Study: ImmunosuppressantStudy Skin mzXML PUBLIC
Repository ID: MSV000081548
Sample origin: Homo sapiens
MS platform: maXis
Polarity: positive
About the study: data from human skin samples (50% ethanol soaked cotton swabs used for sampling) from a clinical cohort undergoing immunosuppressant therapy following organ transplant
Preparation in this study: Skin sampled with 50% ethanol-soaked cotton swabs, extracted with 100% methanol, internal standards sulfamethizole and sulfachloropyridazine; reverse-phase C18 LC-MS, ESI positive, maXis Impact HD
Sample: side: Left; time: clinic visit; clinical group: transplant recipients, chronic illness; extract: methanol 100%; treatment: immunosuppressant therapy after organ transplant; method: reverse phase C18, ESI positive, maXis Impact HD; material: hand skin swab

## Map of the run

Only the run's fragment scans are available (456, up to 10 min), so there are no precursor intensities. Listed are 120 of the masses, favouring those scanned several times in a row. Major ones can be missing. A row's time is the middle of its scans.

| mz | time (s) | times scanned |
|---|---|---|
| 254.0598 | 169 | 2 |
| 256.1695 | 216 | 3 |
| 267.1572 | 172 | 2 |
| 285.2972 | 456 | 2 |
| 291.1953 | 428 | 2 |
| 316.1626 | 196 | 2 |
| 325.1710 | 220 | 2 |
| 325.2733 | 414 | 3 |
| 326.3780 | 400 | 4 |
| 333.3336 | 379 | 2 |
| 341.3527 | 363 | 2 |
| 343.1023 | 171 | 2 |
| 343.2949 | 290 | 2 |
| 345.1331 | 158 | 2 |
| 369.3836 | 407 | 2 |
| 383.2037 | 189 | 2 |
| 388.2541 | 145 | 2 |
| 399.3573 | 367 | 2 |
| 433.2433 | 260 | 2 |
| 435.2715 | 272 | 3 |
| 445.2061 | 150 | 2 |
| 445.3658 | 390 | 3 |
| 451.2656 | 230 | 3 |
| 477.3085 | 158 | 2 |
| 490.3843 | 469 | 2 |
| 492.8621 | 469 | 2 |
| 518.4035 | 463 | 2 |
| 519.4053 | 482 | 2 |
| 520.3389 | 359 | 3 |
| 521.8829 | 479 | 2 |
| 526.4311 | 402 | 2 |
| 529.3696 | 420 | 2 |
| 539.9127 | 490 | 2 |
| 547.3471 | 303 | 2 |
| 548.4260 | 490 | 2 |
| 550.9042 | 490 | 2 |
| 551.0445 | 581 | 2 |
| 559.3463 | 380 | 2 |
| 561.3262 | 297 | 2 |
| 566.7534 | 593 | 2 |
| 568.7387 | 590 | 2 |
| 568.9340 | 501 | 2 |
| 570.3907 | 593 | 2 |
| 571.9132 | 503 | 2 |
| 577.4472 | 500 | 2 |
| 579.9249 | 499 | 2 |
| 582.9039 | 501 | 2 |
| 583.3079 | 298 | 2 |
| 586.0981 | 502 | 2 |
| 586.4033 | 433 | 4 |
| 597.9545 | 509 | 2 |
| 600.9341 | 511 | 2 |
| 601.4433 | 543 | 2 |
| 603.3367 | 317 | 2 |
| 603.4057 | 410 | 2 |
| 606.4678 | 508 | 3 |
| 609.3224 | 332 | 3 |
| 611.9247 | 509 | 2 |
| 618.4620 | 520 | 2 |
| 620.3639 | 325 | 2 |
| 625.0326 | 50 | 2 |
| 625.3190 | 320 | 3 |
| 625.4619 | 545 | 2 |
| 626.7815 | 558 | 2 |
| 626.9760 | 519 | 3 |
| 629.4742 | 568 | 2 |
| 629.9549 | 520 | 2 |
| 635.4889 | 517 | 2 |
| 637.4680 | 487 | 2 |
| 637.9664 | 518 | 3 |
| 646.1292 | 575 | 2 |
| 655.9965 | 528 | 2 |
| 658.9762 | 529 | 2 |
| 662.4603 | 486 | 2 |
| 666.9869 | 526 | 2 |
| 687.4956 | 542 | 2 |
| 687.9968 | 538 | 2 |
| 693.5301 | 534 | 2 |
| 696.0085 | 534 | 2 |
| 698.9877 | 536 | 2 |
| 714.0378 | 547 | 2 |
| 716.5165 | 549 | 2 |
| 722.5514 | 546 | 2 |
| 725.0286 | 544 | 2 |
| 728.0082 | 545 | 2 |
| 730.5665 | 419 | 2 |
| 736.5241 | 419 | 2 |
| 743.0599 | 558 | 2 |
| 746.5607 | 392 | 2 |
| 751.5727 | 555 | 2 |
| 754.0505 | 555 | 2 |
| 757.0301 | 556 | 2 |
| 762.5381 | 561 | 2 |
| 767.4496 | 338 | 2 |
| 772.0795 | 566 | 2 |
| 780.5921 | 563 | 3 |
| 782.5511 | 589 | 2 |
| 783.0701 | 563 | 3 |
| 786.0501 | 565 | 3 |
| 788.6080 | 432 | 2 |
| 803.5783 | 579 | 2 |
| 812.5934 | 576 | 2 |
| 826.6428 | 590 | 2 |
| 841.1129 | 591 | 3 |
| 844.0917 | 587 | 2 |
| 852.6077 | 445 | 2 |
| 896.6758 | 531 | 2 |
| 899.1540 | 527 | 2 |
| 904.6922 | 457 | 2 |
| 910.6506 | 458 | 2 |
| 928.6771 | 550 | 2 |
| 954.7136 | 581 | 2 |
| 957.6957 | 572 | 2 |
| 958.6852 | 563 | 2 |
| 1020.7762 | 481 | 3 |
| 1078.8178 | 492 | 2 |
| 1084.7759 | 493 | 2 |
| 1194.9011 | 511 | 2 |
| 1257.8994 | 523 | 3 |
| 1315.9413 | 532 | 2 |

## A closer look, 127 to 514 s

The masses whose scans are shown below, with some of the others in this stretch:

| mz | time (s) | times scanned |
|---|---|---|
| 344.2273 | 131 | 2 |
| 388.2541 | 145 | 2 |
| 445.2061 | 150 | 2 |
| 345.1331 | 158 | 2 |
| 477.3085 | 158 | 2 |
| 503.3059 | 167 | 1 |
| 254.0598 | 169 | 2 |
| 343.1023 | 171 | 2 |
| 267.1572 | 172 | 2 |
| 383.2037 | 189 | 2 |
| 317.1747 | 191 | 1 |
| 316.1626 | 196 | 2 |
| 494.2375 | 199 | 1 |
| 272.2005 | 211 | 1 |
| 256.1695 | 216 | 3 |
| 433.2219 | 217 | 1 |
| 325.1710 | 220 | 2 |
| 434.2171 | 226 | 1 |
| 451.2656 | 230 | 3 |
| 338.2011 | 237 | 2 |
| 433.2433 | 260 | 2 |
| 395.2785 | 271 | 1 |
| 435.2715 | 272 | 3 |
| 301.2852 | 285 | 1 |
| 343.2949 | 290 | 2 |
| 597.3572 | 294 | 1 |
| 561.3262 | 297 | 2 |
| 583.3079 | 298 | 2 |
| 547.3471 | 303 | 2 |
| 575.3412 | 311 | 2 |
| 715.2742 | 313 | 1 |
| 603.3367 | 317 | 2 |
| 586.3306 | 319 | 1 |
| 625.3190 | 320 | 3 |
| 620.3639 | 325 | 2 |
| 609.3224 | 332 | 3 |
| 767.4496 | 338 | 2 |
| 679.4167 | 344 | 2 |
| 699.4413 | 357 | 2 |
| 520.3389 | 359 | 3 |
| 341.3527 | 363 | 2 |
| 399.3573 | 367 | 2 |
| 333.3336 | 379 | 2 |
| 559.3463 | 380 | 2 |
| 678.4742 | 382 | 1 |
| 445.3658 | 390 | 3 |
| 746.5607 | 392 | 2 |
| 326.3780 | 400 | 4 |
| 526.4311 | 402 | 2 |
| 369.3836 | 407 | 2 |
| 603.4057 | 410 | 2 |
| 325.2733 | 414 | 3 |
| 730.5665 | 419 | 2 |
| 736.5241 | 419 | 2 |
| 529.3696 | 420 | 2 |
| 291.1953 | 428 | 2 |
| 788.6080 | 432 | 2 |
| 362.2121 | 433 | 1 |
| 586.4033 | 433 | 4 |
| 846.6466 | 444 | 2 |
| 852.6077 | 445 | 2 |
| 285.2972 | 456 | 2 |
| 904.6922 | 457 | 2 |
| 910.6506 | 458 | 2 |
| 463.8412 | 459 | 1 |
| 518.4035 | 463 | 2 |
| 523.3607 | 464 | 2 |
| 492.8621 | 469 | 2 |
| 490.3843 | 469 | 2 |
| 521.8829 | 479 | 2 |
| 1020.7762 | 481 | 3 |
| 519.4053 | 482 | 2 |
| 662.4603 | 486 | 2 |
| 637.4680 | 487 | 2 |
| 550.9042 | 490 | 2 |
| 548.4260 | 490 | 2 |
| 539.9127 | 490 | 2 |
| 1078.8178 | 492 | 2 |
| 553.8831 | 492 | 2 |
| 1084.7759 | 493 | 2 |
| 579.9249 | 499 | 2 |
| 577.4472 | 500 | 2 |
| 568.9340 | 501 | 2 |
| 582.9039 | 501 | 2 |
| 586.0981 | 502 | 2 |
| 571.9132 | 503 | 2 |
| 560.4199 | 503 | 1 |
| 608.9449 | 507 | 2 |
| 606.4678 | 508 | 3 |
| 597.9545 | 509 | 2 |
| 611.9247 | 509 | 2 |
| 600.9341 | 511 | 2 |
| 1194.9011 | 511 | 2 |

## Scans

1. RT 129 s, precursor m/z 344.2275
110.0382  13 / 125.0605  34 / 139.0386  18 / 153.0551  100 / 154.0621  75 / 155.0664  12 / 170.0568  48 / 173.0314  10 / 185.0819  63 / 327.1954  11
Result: Low-mass fragments fit 125.0605 C7H9O2+.

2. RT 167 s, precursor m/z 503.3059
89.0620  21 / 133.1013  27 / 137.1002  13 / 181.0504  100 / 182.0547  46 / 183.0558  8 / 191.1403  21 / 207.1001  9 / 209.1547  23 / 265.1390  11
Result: Likely undecaethylene glycol, OCCOCCOCCOCCOCCOCCOCCOCCOCCOCCOCCO (C22H46O12, [M+H]+). (p = 0.87). Class: Organooxygen compounds. This scan alone may not settle the call.
Candidates for C22H46O12 [M+H]+, with the chance of each:
undecaethylene glycol, OCCOCCOCCOCCOCCOCCOCCOCCOCCOCCOCCO, p=87%
not listed, p=13%
Fragment ions:
133.1013 C10H13+
181.0504 C9H9O4+
209.1547 C13H21O2+

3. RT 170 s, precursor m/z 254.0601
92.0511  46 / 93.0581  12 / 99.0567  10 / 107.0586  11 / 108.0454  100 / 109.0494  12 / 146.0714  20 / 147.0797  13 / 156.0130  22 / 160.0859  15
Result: Ion C10H12N3O3S+, likely [M+H]+ of C10H11N3O3S; structure open. (p = 0.96). Class: Benzene and substituted derivatives.
Fragment ions:
93.0581 C6H7N+•
108.0454 C6H6NO+ (C4H6N2O2S lost)
146.0714 C8H8N3+ (C2H4O3S lost)
147.0797 C8H9N3+•

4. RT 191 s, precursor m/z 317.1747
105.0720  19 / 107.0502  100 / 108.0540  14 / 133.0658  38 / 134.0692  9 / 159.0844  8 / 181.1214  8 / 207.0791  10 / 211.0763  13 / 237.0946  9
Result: Ion C19H25O4+, likely [M+H]+ of C19H24O4; structure open. (p = 0.91).
Fragment ions:
107.0502 C7H7O+
133.0658 C9H9O+ (C10H16O3 lost)
181.1214 C11H17O2+ (C8H8O2 lost)

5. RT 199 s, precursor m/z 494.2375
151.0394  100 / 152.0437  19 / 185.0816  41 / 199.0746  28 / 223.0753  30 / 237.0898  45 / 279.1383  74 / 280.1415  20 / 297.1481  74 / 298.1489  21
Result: Ion C25H36NO9+, likely [M+NH4]+ of C25H32O9; structure open. (p = 0.95).
Fragment ions:
151.0394 C8H7O3+
185.0816 C9H13O4+
199.0746 C13H11O2+
223.0753 C15H11O2+
237.0898 C16H13O2+
297.1481 C19H21O3+ (C6H15NO6 lost)

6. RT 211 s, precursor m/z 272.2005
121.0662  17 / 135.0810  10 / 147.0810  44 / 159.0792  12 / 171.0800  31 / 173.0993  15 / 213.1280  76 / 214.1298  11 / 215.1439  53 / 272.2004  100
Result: Composition C18H26NO+; not identified further. (p = 1.00). Class: Morphinans.
Fragment ions:
135.0810 C9H11O+ (C9H15N lost)
147.0810 C10H11O+ (C8H15N lost)
171.0800 C12H11O+ (C6H15N lost)
213.1280 C15H17O+ (C3H9N lost)
215.1439 C15H19O+ (C3H7N lost)
272.2004 C18H26NO+ (precursor)

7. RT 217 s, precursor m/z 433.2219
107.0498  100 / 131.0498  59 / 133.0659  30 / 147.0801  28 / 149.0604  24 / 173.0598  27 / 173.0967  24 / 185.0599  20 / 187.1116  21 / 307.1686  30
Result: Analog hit: 2-[1,7-bis(4-hydroxyphenyl)heptan-3-yloxy]-6-(hydroxymethyl)oxane-3,4,5-triol | OCC1OC(OC(CCCCc2ccc(O)cc2)CCc2ccc(O)cc2)C(O)C(O)C1O | [M+H]+ | delta -30.0106 | -CH2O. So [M+H]+ of C24H32O7. The link is tentative.
Fragment ions:
107.0498 C7H7O+
131.0498 C9H7O+
133.0659 C9H9O+
147.0801 C10H11O+
149.0604 C9H9O2+
173.0598 C11H9O2+
173.0967 C12H13O+
185.0599 C12H9O2+
187.1116 C13H15O+
307.1686 C21H23O2+

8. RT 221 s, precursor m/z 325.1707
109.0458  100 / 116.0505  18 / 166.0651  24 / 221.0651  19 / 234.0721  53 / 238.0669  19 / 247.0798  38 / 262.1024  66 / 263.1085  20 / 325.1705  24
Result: Putatively Citalopram (C20H21FN2O, [M+H]+): CN(C)CCCC1(c2ccc(F)cc2)OCc2cc(C#N)ccc21. (Benzene and substituted derivatives).
Fragment ions:
109.0458 C7H6F+ fluorobenzyl
166.0651 C12H8N+ (C8H14FNO lost)
238.0669 C15H9FNO+ (*C1(c2ccc(F)cc2)OCc2cc(C#N)ccc21)
247.0798 C17H10FN+•
262.1024 C18H13FN+
325.1705 C20H22FN2O+ (precursor)

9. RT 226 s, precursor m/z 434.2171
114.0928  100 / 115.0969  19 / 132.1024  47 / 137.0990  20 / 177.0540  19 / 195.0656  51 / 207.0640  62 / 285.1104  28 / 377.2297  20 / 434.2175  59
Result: Composition C23H32NO7+; not identified further.

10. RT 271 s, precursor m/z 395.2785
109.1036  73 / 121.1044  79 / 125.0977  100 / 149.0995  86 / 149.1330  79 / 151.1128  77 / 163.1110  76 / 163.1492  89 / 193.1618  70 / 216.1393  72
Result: Tentative composition C23H39O5+.

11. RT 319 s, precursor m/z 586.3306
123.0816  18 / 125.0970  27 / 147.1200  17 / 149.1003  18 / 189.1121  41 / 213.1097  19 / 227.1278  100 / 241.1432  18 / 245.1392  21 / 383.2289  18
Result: Low-mass fragments fit 125.0970 C8H13O+.

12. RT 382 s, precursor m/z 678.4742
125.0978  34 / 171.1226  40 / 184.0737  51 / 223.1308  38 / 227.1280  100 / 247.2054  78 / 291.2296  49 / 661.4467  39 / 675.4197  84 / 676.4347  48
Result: Mass differences fit NH3 to 661.4467.

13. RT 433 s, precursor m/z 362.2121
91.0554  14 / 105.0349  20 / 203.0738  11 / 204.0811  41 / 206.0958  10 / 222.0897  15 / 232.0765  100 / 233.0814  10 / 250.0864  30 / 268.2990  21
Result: Composition C24H28NO2+; not identified further. This ion alone may not settle the call. (p = 0.93).
Fragment ions:
203.0738 C15H9N+•
204.0811 C15H10N+ (C9H18O2 lost)
206.0958 C15H12N+ (C9H16O2 lost)
232.0765 C16H10NO+ (C8H18O lost)
250.0864 C16H12NO2+ (C8H16 lost)

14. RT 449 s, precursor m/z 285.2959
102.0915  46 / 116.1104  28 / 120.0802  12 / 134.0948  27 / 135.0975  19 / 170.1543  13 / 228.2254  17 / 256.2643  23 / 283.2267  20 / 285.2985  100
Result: Unassigned.

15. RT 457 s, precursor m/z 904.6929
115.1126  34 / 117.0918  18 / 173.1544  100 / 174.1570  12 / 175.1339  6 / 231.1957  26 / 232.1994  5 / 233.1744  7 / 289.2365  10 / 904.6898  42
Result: Tentative composition C46H98NO15+. (p = 0.66).
Candidates for C46H94O15 [M+NH4]+, with the chance of each:
CCCCOCC(C)OCC(C)OCC(C)OCC(C)OCC(C)OCC(C)OCC(C)OCC(C)OCC(C)OCC(C)OCC(C)OCC(C)OCC(C)OCC(C)O, p=43%
CCCCOC(C)COC(C)COC(C)COC(C)COC(C)COC(C)COC(C)COC(C)COC(C)COC(C)COC(C)COC(C)COC(C)COC(C)CO, p=9%
not listed, p=48%
Fragment ions:
115.1126 C7H15O+
117.0918 C6H13O2+
173.1544 C10H21O2+
175.1339 C9H19O3+
231.1957 C13H27O3+
233.1744 C12H25O4+
289.2365 C16H33O4+
904.6898 C46H98NO15+ (precursor)

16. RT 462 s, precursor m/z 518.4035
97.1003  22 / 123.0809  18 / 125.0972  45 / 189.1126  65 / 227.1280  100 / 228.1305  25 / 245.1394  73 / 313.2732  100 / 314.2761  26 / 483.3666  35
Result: Tentative composition C28H56NO7+.
Fragment ions:
97.1003 C7H13+
123.0809 C8H11O+
189.1126 C9H17O4+
227.1280 C12H19O4+
245.1394 C12H21O5+
313.2732 C19H37O3+
483.3666 C28H51O6+ (H2O + NH3 lost)

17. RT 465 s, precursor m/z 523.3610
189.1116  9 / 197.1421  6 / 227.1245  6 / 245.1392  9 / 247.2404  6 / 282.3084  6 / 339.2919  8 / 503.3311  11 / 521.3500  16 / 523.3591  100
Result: Composition C28H52NaO7+; not identified further. This scan alone may not settle the call.

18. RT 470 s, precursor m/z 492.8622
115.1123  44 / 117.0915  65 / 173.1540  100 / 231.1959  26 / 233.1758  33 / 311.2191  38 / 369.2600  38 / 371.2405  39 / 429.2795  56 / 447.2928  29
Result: Low-mass fragments fit 117.0915 C6H13O2+, 115.1123 C7H15O+.

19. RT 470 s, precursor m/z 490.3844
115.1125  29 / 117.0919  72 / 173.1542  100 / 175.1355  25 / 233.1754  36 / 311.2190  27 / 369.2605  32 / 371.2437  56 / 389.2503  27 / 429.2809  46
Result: Low-mass fragments fit 173.1542 C10H21O2+, 117.0919 C6H13O2+, 115.1125 C7H15O+.

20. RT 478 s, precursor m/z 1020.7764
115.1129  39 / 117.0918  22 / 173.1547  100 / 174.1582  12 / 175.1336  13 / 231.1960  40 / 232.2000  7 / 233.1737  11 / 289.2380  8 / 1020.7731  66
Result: Tentative composition C52H110NO17+. (p = 0.64).
Candidates for C52H106O17 [M+NH4]+, with the chance of each:
CCCCOCC(C)OCC(C)OCC(C)OCC(C)OCC(C)OCC(C)OCC(C)OCC(C)OCC(C)OCC(C)OCC(C)OCC(C)OCC(C)OCC(C)OCC(C)OCC(C)O, p=48%
not listed, p=52%
Fragment ions:
117.0918 C6H13O2+
173.1547 C10H21O2+
175.1336 C9H19O3+
231.1960 C13H27O3+
233.1737 C12H25O4+
289.2380 C16H33O4+
1020.7731 C52H110NO17+ (precursor)

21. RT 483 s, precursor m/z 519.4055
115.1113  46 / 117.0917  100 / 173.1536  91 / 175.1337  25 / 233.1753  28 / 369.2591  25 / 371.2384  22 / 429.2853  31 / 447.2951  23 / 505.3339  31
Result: Tentative composition C32H55O5+. This scan alone may not settle the call. (p = 0.86).
Fragment ions:
115.1113 C7H15O+
117.0917 C6H13O2+
173.1536 C10H21O2+
175.1337 C9H19O3+
233.1753 C12H25O4+

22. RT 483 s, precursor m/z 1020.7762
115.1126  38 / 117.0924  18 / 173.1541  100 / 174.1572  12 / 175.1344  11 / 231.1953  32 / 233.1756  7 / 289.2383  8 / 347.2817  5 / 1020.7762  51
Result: Tentative composition C52H110NO17+. (p = 0.64).
Candidates for C52H106O17 [M+NH4]+, with the chance of each:
CCCCOCC(C)OCC(C)OCC(C)OCC(C)OCC(C)OCC(C)OCC(C)OCC(C)OCC(C)OCC(C)OCC(C)OCC(C)OCC(C)OCC(C)OCC(C)OCC(C)O, p=48%
not listed, p=52%
Fragment ions:
115.1126 C7H15O+
173.1541 C10H21O2+
231.1953 C13H27O3+
233.1756 C12H25O4+
289.2383 C16H33O4+
1020.7762 C52H110NO17+ (precursor)

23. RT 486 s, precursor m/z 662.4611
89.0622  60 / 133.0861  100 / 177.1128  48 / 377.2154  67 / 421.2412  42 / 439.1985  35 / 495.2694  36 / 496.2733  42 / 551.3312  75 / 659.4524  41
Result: Unknown.

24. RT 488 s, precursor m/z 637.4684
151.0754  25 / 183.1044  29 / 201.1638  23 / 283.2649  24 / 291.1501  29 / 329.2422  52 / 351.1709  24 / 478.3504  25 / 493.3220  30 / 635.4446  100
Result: No confident match or formula.

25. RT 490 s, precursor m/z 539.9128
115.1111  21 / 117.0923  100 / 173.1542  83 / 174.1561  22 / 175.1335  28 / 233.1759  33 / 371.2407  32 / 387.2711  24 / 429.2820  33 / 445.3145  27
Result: Low-mass fragments fit 173.1542 C10H21O2+.

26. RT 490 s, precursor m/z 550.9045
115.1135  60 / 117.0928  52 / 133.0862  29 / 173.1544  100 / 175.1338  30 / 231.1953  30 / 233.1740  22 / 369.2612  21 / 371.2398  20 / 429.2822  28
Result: Low-mass fragments fit 173.1544 C10H21O2+.

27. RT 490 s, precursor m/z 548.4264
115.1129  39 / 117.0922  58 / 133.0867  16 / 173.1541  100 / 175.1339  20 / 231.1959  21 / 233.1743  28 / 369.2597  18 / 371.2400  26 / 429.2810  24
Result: Low-mass fragments fit 173.1541 C10H21O2+, 133.0867 C6H13O3+.

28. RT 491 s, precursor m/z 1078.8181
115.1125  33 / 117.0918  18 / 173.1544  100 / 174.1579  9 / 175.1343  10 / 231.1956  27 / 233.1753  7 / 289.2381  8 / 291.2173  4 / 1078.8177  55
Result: Low-mass fragments fit 173.1544 C10H21O2+, 117.0918 C6H13O2+, 115.1125 C7H15O+.

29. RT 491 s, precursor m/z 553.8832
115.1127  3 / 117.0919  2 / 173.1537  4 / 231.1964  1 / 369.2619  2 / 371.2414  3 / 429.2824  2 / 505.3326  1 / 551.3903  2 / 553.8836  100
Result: Low-mass fragments fit 117.0919 C6H13O2+, 115.1127 C7H15O+.

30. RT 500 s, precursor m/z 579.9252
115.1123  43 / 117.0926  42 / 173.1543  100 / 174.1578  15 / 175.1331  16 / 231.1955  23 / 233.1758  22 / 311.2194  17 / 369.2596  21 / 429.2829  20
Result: Low-mass fragments fit 173.1543 C10H21O2+, 115.1123 C7H15O+.

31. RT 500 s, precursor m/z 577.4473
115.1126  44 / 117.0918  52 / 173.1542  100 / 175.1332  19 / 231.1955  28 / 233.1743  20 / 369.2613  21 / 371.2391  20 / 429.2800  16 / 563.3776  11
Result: Tentative composition C35H61O6+. This scan alone may not settle the call. (p = 0.83).
Fragment ions:
115.1126 C7H15O+
117.0918 C6H13O2+
173.1542 C10H21O2+
175.1332 C9H19O3+
231.1955 C13H27O3+
233.1743 C12H25O4+
369.2613 C21H37O5+

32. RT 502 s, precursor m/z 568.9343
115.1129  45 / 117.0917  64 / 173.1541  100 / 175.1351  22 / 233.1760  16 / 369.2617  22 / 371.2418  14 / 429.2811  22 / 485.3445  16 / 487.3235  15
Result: Low-mass fragments fit 117.0917 C6H13O2+.

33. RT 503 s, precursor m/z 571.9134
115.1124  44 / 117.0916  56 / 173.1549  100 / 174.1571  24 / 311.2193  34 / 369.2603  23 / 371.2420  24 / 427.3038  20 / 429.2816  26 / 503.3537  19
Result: Low-mass fragments fit 117.0916 C6H13O2+, 115.1124 C7H15O+.

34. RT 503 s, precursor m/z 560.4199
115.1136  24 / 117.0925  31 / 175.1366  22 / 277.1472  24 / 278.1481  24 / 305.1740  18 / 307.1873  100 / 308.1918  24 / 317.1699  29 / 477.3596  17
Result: No confident match or formula.

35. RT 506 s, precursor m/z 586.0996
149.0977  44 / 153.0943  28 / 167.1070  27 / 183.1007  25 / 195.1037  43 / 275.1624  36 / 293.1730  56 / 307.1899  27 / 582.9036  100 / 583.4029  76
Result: No confident match or formula.

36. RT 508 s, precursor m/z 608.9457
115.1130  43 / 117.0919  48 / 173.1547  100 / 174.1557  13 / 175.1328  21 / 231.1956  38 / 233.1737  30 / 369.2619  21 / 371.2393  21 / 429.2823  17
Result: Low-mass fragments fit 173.1547 C10H21O2+, 117.0919 C6H13O2+.

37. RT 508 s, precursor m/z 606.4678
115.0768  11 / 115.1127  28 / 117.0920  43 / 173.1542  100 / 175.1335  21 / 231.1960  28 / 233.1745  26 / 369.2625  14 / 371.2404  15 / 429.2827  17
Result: Low-mass fragments fit 173.1542 C10H21O2+, 117.0920 C6H13O2+, 115.1127 C7H15O+.

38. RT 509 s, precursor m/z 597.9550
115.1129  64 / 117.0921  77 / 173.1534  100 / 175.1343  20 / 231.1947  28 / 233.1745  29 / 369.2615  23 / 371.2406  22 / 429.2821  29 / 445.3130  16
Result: Unassigned.

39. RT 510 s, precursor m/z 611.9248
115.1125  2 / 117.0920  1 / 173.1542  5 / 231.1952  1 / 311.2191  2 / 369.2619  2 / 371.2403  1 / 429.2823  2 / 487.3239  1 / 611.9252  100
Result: Low-mass fragments fit 173.1542 C10H21O2+, 117.0920 C6H13O2+, 115.1125 C7H15O+.

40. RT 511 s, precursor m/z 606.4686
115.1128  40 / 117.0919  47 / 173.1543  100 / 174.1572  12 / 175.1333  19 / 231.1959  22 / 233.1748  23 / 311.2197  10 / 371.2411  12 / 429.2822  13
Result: Low-mass fragments fit 173.1543 C10H21O2+, 117.0919 C6H13O2+, 115.1128 C7H15O+.

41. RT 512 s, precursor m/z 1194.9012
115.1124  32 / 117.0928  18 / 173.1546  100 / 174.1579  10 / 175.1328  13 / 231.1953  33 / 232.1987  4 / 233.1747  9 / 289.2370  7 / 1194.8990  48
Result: Low-mass fragments fit 173.1546 C10H21O2+, 115.1124 C7H15O+.

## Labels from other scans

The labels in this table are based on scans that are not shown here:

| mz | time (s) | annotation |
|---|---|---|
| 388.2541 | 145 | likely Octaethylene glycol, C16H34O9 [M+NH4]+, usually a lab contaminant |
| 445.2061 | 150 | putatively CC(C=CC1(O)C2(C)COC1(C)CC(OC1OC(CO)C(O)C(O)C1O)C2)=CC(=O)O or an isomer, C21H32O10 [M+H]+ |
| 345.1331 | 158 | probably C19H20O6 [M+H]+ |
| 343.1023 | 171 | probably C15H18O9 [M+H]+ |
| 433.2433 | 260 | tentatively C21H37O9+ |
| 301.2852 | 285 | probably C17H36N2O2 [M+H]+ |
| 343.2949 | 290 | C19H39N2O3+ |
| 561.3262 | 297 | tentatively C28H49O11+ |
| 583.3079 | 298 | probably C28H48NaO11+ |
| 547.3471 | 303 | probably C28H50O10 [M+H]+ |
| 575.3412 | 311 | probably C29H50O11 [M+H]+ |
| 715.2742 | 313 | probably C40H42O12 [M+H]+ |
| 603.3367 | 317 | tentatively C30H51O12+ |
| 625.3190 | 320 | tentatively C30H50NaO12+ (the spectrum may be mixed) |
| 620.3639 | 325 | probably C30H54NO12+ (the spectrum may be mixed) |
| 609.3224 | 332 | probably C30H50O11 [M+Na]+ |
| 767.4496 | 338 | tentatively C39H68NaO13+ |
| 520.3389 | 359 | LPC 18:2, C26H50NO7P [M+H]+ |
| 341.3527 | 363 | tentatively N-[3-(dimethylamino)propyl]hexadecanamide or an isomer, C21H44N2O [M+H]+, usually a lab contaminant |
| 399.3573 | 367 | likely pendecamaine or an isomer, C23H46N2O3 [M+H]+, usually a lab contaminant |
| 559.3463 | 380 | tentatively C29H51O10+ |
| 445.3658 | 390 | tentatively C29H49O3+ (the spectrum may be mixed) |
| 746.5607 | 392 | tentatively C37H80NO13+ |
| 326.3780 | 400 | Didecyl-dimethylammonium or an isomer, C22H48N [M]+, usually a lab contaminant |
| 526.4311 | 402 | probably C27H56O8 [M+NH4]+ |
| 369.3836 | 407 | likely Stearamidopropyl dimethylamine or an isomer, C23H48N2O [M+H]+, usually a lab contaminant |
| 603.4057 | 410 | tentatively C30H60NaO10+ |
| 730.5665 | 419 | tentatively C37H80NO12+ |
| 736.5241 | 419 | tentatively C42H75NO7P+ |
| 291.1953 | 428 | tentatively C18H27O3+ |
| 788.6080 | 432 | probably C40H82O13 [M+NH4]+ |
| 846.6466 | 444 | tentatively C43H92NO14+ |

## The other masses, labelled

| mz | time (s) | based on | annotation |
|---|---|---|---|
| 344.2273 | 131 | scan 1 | no label |
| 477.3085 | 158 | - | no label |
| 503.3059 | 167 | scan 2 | likely undecaethylene glycol, C22H46O12 [M+H]+, usually a lab contaminant |
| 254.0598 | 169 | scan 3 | probably C10H11N3O3S [M+H]+ |
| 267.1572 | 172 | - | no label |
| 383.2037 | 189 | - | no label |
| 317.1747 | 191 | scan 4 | probably C19H24O4 [M+H]+ |
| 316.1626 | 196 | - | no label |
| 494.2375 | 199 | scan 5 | probably C25H32O9 [M+NH4]+ |
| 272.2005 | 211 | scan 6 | C18H26NO+ |
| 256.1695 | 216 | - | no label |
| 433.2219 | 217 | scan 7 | probably C24H32O7 [M+H]+ |
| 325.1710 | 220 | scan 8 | putatively Citalopram, C20H21FN2O [M+H]+ |
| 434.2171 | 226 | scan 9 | probably C23H32NO7+ |
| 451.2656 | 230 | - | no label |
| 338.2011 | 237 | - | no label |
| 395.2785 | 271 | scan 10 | tentatively C23H39O5+ |
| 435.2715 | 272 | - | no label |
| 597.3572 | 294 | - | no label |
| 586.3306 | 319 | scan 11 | no label |
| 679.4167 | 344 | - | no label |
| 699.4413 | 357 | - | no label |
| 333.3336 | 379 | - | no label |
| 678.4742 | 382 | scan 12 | no label |
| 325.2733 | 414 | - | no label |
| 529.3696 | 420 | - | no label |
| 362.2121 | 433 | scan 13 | probably C24H28NO2+ |
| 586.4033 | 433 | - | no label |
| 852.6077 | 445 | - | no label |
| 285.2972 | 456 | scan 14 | no label |
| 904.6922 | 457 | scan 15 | tentatively C46H98NO15+ |
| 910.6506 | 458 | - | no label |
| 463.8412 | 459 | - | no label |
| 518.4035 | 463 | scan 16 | tentatively C28H56NO7+ |
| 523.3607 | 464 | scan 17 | probably C28H52NaO7+ |
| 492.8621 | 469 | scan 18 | no label |
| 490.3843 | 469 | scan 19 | no label |
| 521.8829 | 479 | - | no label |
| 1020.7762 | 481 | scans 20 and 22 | tentatively C52H110NO17+ |
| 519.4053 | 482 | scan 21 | tentatively C32H55O5+ |
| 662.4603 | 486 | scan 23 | no label |
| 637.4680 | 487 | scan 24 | no label |
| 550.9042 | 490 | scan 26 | no label |
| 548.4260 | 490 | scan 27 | no label |
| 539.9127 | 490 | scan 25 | no label |
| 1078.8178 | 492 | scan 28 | no label |
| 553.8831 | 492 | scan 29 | no label |
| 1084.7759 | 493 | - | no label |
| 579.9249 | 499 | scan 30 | no label |
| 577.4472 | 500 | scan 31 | tentatively C35H61O6+ |
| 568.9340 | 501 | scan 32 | no label |
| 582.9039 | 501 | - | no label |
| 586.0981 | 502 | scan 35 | no label |
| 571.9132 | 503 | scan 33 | no label |
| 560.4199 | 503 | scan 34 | no label |
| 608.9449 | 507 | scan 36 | no label |
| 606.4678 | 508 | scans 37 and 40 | no label |
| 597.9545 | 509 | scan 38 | no label |
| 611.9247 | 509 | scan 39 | no label |
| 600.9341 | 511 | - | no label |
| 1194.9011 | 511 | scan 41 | no label |